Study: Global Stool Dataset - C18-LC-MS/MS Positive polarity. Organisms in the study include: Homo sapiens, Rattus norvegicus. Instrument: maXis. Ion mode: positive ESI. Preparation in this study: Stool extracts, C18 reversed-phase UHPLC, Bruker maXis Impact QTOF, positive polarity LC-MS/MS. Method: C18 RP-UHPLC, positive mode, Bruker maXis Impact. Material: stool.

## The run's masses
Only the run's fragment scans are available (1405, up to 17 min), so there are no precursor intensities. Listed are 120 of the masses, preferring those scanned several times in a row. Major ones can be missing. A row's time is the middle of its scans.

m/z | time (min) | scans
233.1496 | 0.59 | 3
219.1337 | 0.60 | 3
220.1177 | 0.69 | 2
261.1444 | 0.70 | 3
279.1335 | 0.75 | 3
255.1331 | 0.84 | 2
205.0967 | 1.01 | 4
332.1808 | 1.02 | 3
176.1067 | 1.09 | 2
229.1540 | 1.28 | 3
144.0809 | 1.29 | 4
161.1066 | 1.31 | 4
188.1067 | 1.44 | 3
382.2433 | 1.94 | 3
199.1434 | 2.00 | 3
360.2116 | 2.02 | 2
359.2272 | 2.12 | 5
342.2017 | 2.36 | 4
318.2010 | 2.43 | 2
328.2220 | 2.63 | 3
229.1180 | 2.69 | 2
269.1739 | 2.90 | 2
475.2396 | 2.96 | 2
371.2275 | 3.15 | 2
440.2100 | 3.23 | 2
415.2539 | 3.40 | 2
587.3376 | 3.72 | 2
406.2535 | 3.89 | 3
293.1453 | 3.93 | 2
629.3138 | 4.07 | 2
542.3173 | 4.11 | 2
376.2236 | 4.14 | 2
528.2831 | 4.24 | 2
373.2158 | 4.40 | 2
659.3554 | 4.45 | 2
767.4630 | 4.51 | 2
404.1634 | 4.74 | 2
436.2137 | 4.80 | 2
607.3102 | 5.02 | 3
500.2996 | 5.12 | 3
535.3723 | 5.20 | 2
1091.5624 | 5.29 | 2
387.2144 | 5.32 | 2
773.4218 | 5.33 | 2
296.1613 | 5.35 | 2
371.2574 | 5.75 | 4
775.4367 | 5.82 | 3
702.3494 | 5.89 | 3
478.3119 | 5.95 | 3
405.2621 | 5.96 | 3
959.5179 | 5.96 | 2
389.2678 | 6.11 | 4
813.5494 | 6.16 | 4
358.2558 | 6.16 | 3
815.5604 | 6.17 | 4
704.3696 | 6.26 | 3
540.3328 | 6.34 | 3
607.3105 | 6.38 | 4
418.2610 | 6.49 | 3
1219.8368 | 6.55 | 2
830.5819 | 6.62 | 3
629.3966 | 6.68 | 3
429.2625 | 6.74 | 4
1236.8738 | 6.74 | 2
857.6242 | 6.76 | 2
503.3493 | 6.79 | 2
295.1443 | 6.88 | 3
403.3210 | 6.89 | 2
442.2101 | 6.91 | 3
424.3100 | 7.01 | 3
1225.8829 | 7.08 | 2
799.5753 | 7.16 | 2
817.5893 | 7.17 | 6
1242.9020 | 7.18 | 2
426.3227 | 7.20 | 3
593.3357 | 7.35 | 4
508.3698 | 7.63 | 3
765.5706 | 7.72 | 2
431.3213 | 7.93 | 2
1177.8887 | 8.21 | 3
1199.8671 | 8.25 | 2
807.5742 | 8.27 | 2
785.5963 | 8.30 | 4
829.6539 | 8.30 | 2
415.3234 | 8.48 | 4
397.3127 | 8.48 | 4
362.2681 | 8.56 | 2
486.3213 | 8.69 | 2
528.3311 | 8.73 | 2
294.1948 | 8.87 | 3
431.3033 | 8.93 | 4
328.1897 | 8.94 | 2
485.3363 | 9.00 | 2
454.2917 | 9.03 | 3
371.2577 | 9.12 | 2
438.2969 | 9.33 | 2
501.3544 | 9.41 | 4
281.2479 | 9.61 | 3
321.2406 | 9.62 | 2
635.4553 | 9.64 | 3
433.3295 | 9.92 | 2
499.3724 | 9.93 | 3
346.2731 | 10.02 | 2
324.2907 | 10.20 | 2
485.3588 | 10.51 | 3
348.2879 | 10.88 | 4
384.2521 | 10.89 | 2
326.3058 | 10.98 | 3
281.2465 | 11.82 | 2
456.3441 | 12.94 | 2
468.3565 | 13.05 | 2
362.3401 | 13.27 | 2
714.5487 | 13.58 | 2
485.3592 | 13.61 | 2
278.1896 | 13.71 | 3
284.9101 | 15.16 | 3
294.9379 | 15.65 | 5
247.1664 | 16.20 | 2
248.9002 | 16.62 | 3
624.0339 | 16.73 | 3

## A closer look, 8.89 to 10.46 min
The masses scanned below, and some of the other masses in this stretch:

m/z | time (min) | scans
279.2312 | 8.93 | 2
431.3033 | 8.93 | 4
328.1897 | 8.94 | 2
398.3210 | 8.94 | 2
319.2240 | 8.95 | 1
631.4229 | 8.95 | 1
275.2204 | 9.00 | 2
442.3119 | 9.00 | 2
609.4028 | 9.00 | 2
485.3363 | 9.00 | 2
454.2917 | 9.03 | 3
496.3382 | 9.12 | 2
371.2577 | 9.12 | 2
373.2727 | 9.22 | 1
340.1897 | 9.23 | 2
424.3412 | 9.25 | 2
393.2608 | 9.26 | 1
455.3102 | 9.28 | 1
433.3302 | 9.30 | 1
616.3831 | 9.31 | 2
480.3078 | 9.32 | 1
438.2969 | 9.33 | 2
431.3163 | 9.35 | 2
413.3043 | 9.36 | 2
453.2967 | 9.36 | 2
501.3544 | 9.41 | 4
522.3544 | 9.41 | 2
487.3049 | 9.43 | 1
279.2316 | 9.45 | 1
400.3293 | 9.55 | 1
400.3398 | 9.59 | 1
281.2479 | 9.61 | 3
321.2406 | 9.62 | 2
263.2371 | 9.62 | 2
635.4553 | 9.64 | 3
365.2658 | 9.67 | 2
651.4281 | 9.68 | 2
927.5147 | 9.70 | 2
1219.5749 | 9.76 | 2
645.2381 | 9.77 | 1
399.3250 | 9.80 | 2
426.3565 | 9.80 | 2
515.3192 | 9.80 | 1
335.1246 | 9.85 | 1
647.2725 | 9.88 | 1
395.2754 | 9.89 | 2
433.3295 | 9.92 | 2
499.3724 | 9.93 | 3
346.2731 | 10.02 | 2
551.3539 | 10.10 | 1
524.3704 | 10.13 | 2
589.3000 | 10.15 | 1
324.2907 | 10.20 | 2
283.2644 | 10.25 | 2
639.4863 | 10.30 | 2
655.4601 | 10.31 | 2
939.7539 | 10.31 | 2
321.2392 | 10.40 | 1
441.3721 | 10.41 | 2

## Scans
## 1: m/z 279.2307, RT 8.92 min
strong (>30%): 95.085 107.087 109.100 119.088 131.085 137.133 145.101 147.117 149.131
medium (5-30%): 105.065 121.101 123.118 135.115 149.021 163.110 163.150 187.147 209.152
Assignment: The ion is C18H31O2+. Estimated probability 1.00.
Annotated peaks: m/z 209.152 C13H21O2+ (C5H10 lost) | m/z 163.110 C11H15O+ | m/z 149.131 C11H17+ | m/z 147.117 C11H15+ | m/z 145.101 C11H13+ | m/z 137.133 C10H17+ | m/z 135.115 C10H15+ | m/z 131.085 C10H11+ | m/z 123.118 C9H15+ | m/z 121.101 C9H13+ | m/z 109.100 C8H13+ | m/z 107.087 C8H11+ | m/z 95.085 C7H11+

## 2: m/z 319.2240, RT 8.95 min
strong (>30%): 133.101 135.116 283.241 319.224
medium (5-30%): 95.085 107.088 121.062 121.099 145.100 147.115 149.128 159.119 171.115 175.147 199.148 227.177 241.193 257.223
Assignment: Ion formula probably C20H31O3+. Estimated probability 0.80.
Annotated peaks: m/z 319.224 precursor | m/z 257.223 C19H29+ (CH2O3 lost) | m/z 241.193 C18H25+ (C2H6O3 lost) | m/z 227.177 C17H23+ (C3H8O3 lost) | m/z 199.148 C15H19+ | m/z 175.147 C13H19+ | m/z 171.115 C13H15+ | m/z 147.115 C11H15+ | m/z 145.100 C11H13+ | m/z 135.116 C10H15+ | m/z 133.101 C10H13+ | m/z 121.099 C9H13+ | m/z 95.085 C7H11+

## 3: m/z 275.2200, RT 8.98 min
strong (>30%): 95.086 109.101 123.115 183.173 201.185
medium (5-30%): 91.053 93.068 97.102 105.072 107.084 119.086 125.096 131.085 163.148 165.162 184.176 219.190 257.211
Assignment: Tentatively the lipid MG 12:0 (C15H30O4, [M+H]+). Estimated probability 0.63.
Annotated peaks: m/z 257.211 C15H29O3+ (H2O lost) | m/z 201.185 C12H25O2+ (C3H6O2 lost) | m/z 183.173 C12H23O+ (C3H8O3 lost) | m/z 165.162 C12H21+ | m/z 163.148 C12H19+ | m/z 131.085 C10H11+ | m/z 125.096 C8H13O+ | m/z 123.115 C9H15+ | m/z 119.086 C9H11+ | m/z 109.101 C8H13+ | m/z 107.084 C8H11+ | m/z 97.102 C7H13+ | m/z 95.086 C7H11+ | m/z 93.068 C7H9+ | m/z 91.053 C7H7+

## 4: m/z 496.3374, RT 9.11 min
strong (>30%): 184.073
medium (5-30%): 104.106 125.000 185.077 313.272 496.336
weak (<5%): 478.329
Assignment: The ion is C24H51NO7P+. Estimated probability 0.99.
Annotated peaks: m/z 496.336 precursor | m/z 478.329 C24H49NO6P+ (H2O lost) | m/z 313.272 C19H37O3+ | m/z 184.073 C5H15NO4P+ | m/z 125.000 C2H6O4P+ | m/z 104.106 C5H14NO+

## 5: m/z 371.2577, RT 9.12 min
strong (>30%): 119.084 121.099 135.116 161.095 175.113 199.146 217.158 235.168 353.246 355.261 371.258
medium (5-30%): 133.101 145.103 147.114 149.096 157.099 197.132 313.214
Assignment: The ion is C24H35O3+. Estimated probability 1.00. Class: Steroids and steroid derivatives.
Possible structures for C24H34O3 [M+H]+ (probability): CC(CCC(=O)O)C1CCC2C3=CC=C4CC(=O)CCC4(C)C3CCC21C 0.15 | other 0.85
Annotated peaks: m/z 371.258 precursor | m/z 353.246 C24H33O2+ (H2O lost) | m/z 313.214 C21H29O2+ (C3H6O lost) | m/z 235.168 C15H23O2+ | m/z 217.158 C15H21O+ | m/z 199.146 C15H19+ | m/z 197.132 C15H17+ | m/z 175.113 C12H15O+ | m/z 161.095 C11H13O+ | m/z 157.099 C12H13+ | m/z 149.096 C10H13O+ | m/z 135.116 C10H15+ | m/z 133.101 C10H13+ | m/z 121.099 C9H13+ | m/z 119.084 C9H11+

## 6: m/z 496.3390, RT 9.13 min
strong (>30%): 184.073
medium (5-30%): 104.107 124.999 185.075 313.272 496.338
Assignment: The ion is C24H51NO7P+. Estimated probability 0.99. Class: Glycerophospholipids.
Annotated peaks: m/z 496.338 precursor | m/z 313.272 C19H37O3+ | m/z 184.073 C5H15NO4P+ | m/z 124.999 C2H6O4P+ | m/z 104.107 C5H14NO+

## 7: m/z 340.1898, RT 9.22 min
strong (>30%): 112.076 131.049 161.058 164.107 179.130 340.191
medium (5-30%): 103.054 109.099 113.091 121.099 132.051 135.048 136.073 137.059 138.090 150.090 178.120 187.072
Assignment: The ion is C21H26NO3+. Estimated probability 0.98. Class: Benzodioxoles.
Annotated peaks: m/z 340.191 precursor | m/z 178.120 C11H16NO+ | m/z 164.107 C10H14NO+ | m/z 161.058 C10H9O2+ | m/z 150.090 C9H12NO+ | m/z 138.090 C8H12NO+ | m/z 137.059 C8H9O2+ | m/z 131.049 C9H7O+ | m/z 121.099 C9H13+ | m/z 112.076 C6H10NO+ | m/z 103.054 C8H7+

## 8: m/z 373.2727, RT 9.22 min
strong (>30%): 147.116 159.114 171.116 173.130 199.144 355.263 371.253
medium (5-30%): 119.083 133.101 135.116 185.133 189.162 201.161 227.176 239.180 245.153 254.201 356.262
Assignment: The ion is C24H37O3+. Estimated probability 0.99.
Annotated peaks: m/z 355.263 C24H35O2+ (H2O lost) | m/z 245.153 C16H21O2+ | m/z 239.180 C18H23+ | m/z 201.161 C15H21+ | m/z 189.162 C14H21+ | m/z 185.133 C14H17+ | m/z 171.116 C13H15+ | m/z 147.116 C11H15+ | m/z 135.116 C10H15+ | m/z 133.101 C10H13+ | m/z 119.083 C9H11+

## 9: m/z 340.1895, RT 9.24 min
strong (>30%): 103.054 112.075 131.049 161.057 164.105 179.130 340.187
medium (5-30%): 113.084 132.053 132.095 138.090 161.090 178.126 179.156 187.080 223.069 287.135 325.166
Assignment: The ion is C21H26NO3+. Estimated probability 0.99. Class: Benzodioxoles.
Annotated peaks: m/z 340.187 precursor | m/z 164.105 C10H14NO+ | m/z 161.057 C10H9O2+ | m/z 138.090 C8H12NO+ | m/z 131.049 C9H7O+ | m/z 112.075 C6H10NO+ | m/z 103.054 C8H7+

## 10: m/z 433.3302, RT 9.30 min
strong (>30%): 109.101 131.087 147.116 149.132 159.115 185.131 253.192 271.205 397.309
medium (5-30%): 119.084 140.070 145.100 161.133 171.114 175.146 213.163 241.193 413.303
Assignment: The ion is C27H45O4+. Estimated probability 0.96.
Annotated peaks: m/z 397.309 C27H41O2+ (2 H2O lost) | m/z 271.205 C19H27O+ | m/z 241.193 C18H25+ | m/z 213.163 C16H21+ | m/z 185.131 C14H17+ | m/z 175.146 C13H19+ | m/z 171.114 C13H15+ | m/z 161.133 C12H17+ | m/z 159.115 C12H15+ | m/z 149.132 C11H17+ | m/z 147.116 C11H15+ | m/z 145.100 C11H13+ | m/z 131.087 C10H11+ | m/z 119.084 C9H11+ | m/z 109.101 C8H13+

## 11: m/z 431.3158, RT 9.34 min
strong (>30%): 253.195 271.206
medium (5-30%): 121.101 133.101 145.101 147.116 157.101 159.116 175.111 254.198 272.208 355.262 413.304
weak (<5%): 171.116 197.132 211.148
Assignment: C27H43O4+; most likely C27H42O4 as [M+H]+. No structure assigned. Estimated probability 0.98. Class: Steroids and steroid derivatives.
Annotated peaks: m/z 413.304 C27H41O3+ (H2O lost) | m/z 355.262 C24H35O2+ (C3H8O2 lost) | m/z 271.206 C19H27O+ | m/z 253.195 C19H25+ | m/z 211.148 C16H19+ | m/z 197.132 C15H17+ | m/z 175.111 C12H15O+ | m/z 171.116 C13H15+ | m/z 159.116 C12H15+ | m/z 157.101 C12H13+ | m/z 147.116 C11H15+ | m/z 145.101 C11H13+ | m/z 133.101 C10H13+ | m/z 121.101 C9H13+

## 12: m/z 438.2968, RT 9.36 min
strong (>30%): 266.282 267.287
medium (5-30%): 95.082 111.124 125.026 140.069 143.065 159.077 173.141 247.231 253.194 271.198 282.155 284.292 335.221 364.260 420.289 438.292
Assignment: The ion is C21H45NO6P+. Estimated probability 0.95.
Annotated peaks: m/z 438.292 precursor | m/z 420.289 C21H43NO5P+ (H2O lost) | m/z 364.260 C18H39NO4P+ (C3H6O2 lost) | m/z 284.292 C18H38NO+ | m/z 266.282 C18H36N+ | m/z 253.194 C12H30O3P+ | m/z 140.069 C7H10NO2+

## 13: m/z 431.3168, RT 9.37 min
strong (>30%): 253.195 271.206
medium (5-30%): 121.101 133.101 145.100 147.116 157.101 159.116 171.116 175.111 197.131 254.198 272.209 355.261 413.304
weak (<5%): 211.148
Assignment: C27H43O4+; most likely C27H42O4 as [M+H]+. No structure assigned. Estimated probability 0.98.
Annotated peaks: m/z 413.304 C27H41O3+ (H2O lost) | m/z 355.261 C24H35O2+ (C3H8O2 lost) | m/z 271.206 C19H27O+ | m/z 253.195 C19H25+ | m/z 211.148 C16H19+ | m/z 197.131 C15H17+ | m/z 175.111 C12H15O+ | m/z 171.116 C13H15+ | m/z 159.116 C12H15+ | m/z 157.101 C12H13+ | m/z 147.116 C11H15+ | m/z 145.100 C11H13+ | m/z 133.101 C10H13+ | m/z 121.101 C9H13+

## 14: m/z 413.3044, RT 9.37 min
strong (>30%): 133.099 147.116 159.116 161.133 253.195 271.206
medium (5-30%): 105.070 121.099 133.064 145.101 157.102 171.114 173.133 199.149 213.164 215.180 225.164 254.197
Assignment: Comes out with scan 11, and the two masses fit one molecule, C27H42O4, as [M+H]+ there and [M+H-H2O]+ here. That would make the ion C27H41O3+.
Possible structures for C27H40O3 [M+H]+ (probability): Episceptrumgenin, C=C1CCC2(OC1)OC1CC3C4CC=C5CC(O)CCC5(C)C4CCC3(C)C1C2C 0.06 | CC1COC23OC4CC5C6CCC7CC(=O)CCC7(C)C6CCC5(C)C4C2(C)C3C1 0.05 | other 0.89
Annotated peaks: m/z 271.206 C19H27O+ | m/z 253.195 C19H25+ | m/z 225.164 C17H21+ | m/z 215.180 C16H23+ | m/z 213.164 C16H21+ | m/z 199.149 C15H19+ | m/z 173.133 C13H17+ | m/z 161.133 C12H17+ | m/z 159.116 C12H15+ | m/z 157.102 C12H13+ | m/z 147.116 C11H15+ | m/z 145.101 C11H13+ | m/z 133.099 C10H13+ | m/z 133.064 C9H9O+ | m/z 121.099 C9H13+ | m/z 105.070 C8H9+

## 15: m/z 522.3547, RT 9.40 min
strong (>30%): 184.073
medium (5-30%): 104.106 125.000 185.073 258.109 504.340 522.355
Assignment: The ion is C26H53NO7P+. Estimated probability 1.00. Class: Glycerophospholipids.
Annotated peaks: m/z 522.355 precursor | m/z 504.340 C26H51NO6P+ (H2O lost) | m/z 184.073 C5H15NO4P+ | m/z 125.000 C2H6O4P+ | m/z 104.106 C5H14NO+

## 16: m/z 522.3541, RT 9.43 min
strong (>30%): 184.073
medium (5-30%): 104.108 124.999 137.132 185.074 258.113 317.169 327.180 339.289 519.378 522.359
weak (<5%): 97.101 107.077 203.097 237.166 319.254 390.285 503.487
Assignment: The ion is C26H53NO7P+. Estimated probability 0.99.
Annotated peaks: m/z 522.359 precursor | m/z 339.289 C21H39O3+ | m/z 317.169 C12H30O7P+ | m/z 137.132 C10H17+ | m/z 124.999 C2H6O4P+ | m/z 104.108 C5H14NO+ | m/z 97.101 C7H13+

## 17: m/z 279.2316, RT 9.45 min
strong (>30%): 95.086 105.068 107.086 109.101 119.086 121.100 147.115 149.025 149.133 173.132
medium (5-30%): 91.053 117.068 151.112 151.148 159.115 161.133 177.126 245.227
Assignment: The ion is C18H31O2+. Estimated probability 0.92.
Annotated peaks: m/z 177.126 C12H17O+ | m/z 161.133 C12H17+ | m/z 151.148 C11H19+ | m/z 151.112 C10H15O+ | m/z 149.133 C11H17+ | m/z 147.115 C11H15+ | m/z 121.100 C9H13+ | m/z 119.086 C9H11+ | m/z 117.068 C9H9+ | m/z 109.101 C8H13+ | m/z 107.086 C8H11+ | m/z 105.068 C8H9+ | m/z 95.086 C7H11+ | m/z 91.053 C7H7+

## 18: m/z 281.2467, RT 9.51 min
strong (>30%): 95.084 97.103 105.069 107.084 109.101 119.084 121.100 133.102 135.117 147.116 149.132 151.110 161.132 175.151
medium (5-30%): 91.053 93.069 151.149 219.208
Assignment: The ion is C18H33O2+. Estimated probability 1.00.
Annotated peaks: m/z 219.208 C16H27+ (C2H6O2 lost) | m/z 151.149 C11H19+ | m/z 151.110 C10H15O+ | m/z 149.132 C11H17+ | m/z 147.116 C11H15+ | m/z 135.117 C10H15+ | m/z 133.102 C10H13+ | m/z 121.100 C9H13+ | m/z 119.084 C9H11+ | m/z 109.101 C8H13+ | m/z 107.084 C8H11+ | m/z 105.069 C8H9+ | m/z 97.103 C7H13+ | m/z 95.084 C7H11+ | m/z 93.069 C7H9+ | m/z 91.053 C7H7+

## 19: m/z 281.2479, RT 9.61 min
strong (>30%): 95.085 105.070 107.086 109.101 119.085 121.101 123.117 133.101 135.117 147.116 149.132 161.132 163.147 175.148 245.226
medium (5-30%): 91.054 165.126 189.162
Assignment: The ion is C18H33O2+. Estimated probability 1.00.
Annotated peaks: m/z 245.226 C18H29+ (2 H2O lost) | m/z 165.126 C11H17O+ | m/z 163.147 C12H19+ | m/z 149.132 C11H17+ | m/z 147.116 C11H15+ | m/z 135.117 C10H15+ | m/z 133.101 C10H13+ | m/z 123.117 C9H15+ | m/z 121.101 C9H13+ | m/z 119.085 C9H11+ | m/z 109.101 C8H13+ | m/z 107.086 C8H11+ | m/z 105.070 C8H9+ | m/z 95.085 C7H11+ | m/z 91.054 C7H7+

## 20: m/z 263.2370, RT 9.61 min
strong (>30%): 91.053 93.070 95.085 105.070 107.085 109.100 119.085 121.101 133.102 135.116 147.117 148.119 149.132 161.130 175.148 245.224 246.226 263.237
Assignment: The ion is C18H31O+. Estimated probability 1.00.
Annotated peaks: m/z 263.237 precursor | m/z 245.224 C18H29+ (H2O lost) | m/z 175.148 C13H19+ (C5H12O lost) | m/z 161.130 C12H17+ | m/z 149.132 C11H17+ | m/z 147.117 C11H15+ | m/z 135.116 C10H15+ | m/z 133.102 C10H13+ | m/z 121.101 C9H13+ | m/z 119.085 C9H11+ | m/z 109.100 C8H13+ | m/z 107.085 C8H11+ | m/z 105.070 C8H9+ | m/z 95.085 C7H11+ | m/z 93.070 C7H9+ | m/z 91.053 C7H7+

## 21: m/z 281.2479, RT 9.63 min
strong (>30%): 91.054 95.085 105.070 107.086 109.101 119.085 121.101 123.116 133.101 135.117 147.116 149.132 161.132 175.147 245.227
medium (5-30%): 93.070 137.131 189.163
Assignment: The ion is C18H33O2+. Another ion of the same compound would help confirm this. Estimated probability 0.97.
Annotated peaks: m/z 245.227 C18H29+ (2 H2O lost) | m/z 149.132 C11H17+ | m/z 147.116 C11H15+ | m/z 137.131 C10H17+ | m/z 135.117 C10H15+ | m/z 133.101 C10H13+ | m/z 123.116 C9H15+ | m/z 121.101 C9H13+ | m/z 119.085 C9H11+ | m/z 109.101 C8H13+ | m/z 107.086 C8H11+ | m/z 105.070 C8H9+ | m/z 95.085 C7H11+ | m/z 93.070 C7H9+ | m/z 91.054 C7H7+

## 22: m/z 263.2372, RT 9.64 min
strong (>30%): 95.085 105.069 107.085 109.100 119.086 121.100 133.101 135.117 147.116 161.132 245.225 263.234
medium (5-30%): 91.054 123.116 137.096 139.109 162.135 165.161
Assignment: The ion is C18H31O+. Estimated probability 1.00. Class: Fatty Acyls.
Annotated peaks: m/z 263.234 precursor | m/z 245.225 C18H29+ (H2O lost) | m/z 165.161 C12H21+ (C6H10O lost) | m/z 161.132 C12H17+ | m/z 147.116 C11H15+ | m/z 137.096 C9H13O+ | m/z 135.117 C10H15+ | m/z 133.101 C10H13+ | m/z 123.116 C9H15+ | m/z 121.100 C9H13+ | m/z 119.086 C9H11+ | m/z 109.100 C8H13+ | m/z 107.085 C8H11+ | m/z 105.069 C8H9+ | m/z 95.085 C7H11+ | m/z 91.054 C7H7+

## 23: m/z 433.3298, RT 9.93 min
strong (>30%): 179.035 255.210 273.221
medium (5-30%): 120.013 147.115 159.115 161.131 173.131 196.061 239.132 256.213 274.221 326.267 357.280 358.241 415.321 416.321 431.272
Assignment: C27H45O4+; most likely C27H44O4 as [M+H]+. No structure assigned. Estimated probability 0.92.
Annotated peaks: m/z 415.321 C27H43O3+ (H2O lost) | m/z 357.280 C24H37O2+ (C3H8O2 lost) | m/z 273.221 C19H29O+ | m/z 255.210 C19H27+ | m/z 179.035 C9H7O4+ | m/z 173.131 C13H17+ | m/z 161.131 C12H17+ | m/z 159.115 C12H15+ | m/z 147.115 C11H15+

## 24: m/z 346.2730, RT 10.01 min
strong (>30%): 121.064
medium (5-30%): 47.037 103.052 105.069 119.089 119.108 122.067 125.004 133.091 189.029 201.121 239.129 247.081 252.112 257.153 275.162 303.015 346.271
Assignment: The ion is C22H36NO2+. Estimated probability 0.96.
Annotated peaks: m/z 346.271 precursor | m/z 121.064 C8H9O+ | m/z 119.108 C6H15O2+ | m/z 105.069 C8H9+ | m/z 103.052 C8H7+

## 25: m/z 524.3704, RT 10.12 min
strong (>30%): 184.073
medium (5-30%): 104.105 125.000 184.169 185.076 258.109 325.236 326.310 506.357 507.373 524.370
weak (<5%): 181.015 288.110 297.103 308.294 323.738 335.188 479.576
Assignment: The ion is C26H55NO7P+. Estimated probability 1.00.
Annotated peaks: m/z 524.370 precursor | m/z 506.357 C26H53NO6P+ (H2O lost) | m/z 308.294 C20H38NO+ | m/z 184.169 C11H22NO+ | m/z 184.073 C5H15NO4P+ | m/z 125.000 C2H6O4P+ | m/z 104.105 C5H14NO+

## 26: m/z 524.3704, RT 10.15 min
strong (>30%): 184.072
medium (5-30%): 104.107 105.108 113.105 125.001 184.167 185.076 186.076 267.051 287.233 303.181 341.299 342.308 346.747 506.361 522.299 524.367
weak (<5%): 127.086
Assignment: The ion is C26H55NO7P+. Estimated probability 0.99.
Annotated peaks: m/z 524.367 precursor | m/z 506.361 C26H53NO6P+ (H2O lost) | m/z 287.233 C20H31O+ | m/z 184.167 C11H22NO+ | m/z 184.072 C5H15NO4P+ | m/z 125.001 C2H6O4P+ | m/z 104.107 C5H14NO+

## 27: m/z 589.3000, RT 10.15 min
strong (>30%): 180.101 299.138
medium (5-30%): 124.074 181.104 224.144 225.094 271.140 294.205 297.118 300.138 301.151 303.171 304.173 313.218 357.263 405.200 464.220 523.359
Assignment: C33H41N4O6+; most likely C33H40N4O6 as [M+H]+. No structure assigned. Estimated probability 0.90.
Annotated peaks: m/z 313.218 C21H29O2+ | m/z 300.138 C21H18NO+ | m/z 299.138 C17H19N2O3+ | m/z 297.118 C12H17N4O5+ | m/z 271.140 C11H19N4O4+ | m/z 224.144 C16H18N+ | m/z 180.101 C10H14NO2+ | m/z 124.074 C7H10NO+

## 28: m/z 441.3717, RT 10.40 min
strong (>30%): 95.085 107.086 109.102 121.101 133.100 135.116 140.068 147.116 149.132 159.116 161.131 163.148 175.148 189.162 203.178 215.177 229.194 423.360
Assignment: The ion is C30H49O2+. Estimated probability 0.99.
Annotated peaks: m/z 423.360 C30H47O+ (H2O lost) | m/z 229.194 C17H25+ | m/z 215.177 C16H23+ | m/z 203.178 C15H23+ | m/z 189.162 C14H21+ | m/z 175.148 C13H19+ | m/z 163.148 C12H19+ | m/z 161.131 C12H17+ | m/z 159.116 C12H15+ | m/z 149.132 C11H17+ | m/z 147.116 C11H15+ | m/z 135.116 C10H15+ | m/z 133.100 C10H13+ | m/z 121.101 C9H13+ | m/z 109.102 C8H13+ | m/z 107.086 C8H11+ | m/z 95.085 C7H11+

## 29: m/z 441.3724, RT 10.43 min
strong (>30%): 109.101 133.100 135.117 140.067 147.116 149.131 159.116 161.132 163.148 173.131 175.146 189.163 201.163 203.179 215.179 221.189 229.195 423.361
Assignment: The ion is C30H49O2+. Estimated probability 1.00. Class: Prenol lipids.
Annotated peaks: m/z 423.361 C30H47O+ (H2O lost) | m/z 229.195 C17H25+ | m/z 221.189 C15H25O+ | m/z 215.179 C16H23+ | m/z 203.179 C15H23+ | m/z 201.163 C15H21+ | m/z 189.163 C14H21+ | m/z 175.146 C13H19+ | m/z 173.131 C13H17+ | m/z 163.148 C12H19+ | m/z 161.132 C12H17+ | m/z 159.116 C12H15+ | m/z 149.131 C11H17+ | m/z 147.116 C11H15+ | m/z 135.117 C10H15+ | m/z 133.100 C10H13+ | m/z 109.101 C8H13+

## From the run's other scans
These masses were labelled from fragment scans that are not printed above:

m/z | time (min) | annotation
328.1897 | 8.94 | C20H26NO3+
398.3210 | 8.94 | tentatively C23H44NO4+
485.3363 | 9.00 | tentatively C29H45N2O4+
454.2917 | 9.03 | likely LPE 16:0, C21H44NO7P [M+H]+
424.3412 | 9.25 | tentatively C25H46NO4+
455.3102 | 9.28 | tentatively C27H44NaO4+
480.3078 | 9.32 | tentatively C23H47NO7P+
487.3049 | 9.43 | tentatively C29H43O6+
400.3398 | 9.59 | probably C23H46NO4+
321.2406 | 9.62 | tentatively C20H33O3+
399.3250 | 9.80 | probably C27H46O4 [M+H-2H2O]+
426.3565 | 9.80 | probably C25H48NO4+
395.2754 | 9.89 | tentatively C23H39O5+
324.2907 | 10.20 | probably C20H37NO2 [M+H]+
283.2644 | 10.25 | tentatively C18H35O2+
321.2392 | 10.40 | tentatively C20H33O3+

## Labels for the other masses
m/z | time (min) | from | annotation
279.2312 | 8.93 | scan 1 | C18H31O2+
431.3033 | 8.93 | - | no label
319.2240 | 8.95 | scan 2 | tentatively C20H31O3+
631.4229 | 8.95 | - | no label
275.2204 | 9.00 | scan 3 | tentatively MG 12:0, C15H30O4 [M+H]+
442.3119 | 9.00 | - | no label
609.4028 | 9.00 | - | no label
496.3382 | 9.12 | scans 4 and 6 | C24H51NO7P+
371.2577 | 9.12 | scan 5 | C24H35O3+
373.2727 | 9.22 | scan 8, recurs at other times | C24H37O3+ (perhaps background, or a peak's tail)
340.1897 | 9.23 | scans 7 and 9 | C21H26NO3+
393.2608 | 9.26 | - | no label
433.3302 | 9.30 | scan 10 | C27H45O4+
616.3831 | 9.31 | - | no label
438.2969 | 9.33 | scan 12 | C21H45NO6P+
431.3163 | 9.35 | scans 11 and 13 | probably C27H42O4 [M+H]+
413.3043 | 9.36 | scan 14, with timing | probably [M+H-H2O]+ of the molecule that gives 431.3163 (C27H42O4)
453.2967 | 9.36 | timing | probably [M+Na]+ of the molecule that gives 431.3163 (C27H42O4)
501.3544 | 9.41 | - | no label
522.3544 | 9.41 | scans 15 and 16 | C26H53NO7P+
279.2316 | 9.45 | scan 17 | C18H31O2+
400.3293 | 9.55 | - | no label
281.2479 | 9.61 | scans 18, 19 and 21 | C18H33O2+
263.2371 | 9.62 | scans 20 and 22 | C18H31O+
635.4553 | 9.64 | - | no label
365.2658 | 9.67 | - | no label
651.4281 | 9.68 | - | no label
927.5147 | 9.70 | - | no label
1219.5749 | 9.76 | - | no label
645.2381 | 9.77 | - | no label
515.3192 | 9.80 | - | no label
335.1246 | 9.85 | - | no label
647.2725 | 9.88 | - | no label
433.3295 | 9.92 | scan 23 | probably C27H44O4 [M+H]+
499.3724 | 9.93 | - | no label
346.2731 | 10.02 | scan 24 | C22H36NO2+
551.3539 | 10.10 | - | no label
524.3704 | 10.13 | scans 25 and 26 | C26H55NO7P+
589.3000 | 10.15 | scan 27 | probably C33H40N4O6 [M+H]+
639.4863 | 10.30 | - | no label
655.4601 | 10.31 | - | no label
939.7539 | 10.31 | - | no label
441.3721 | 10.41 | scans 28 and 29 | C30H49O2+

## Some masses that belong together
- At 9.35 min, 3 masses probably come from one molecule, C27H42O4: 431.3163 [M+H]+, 453.2967 [M+Na]+ and 413.3043 [M+H-H2O]+.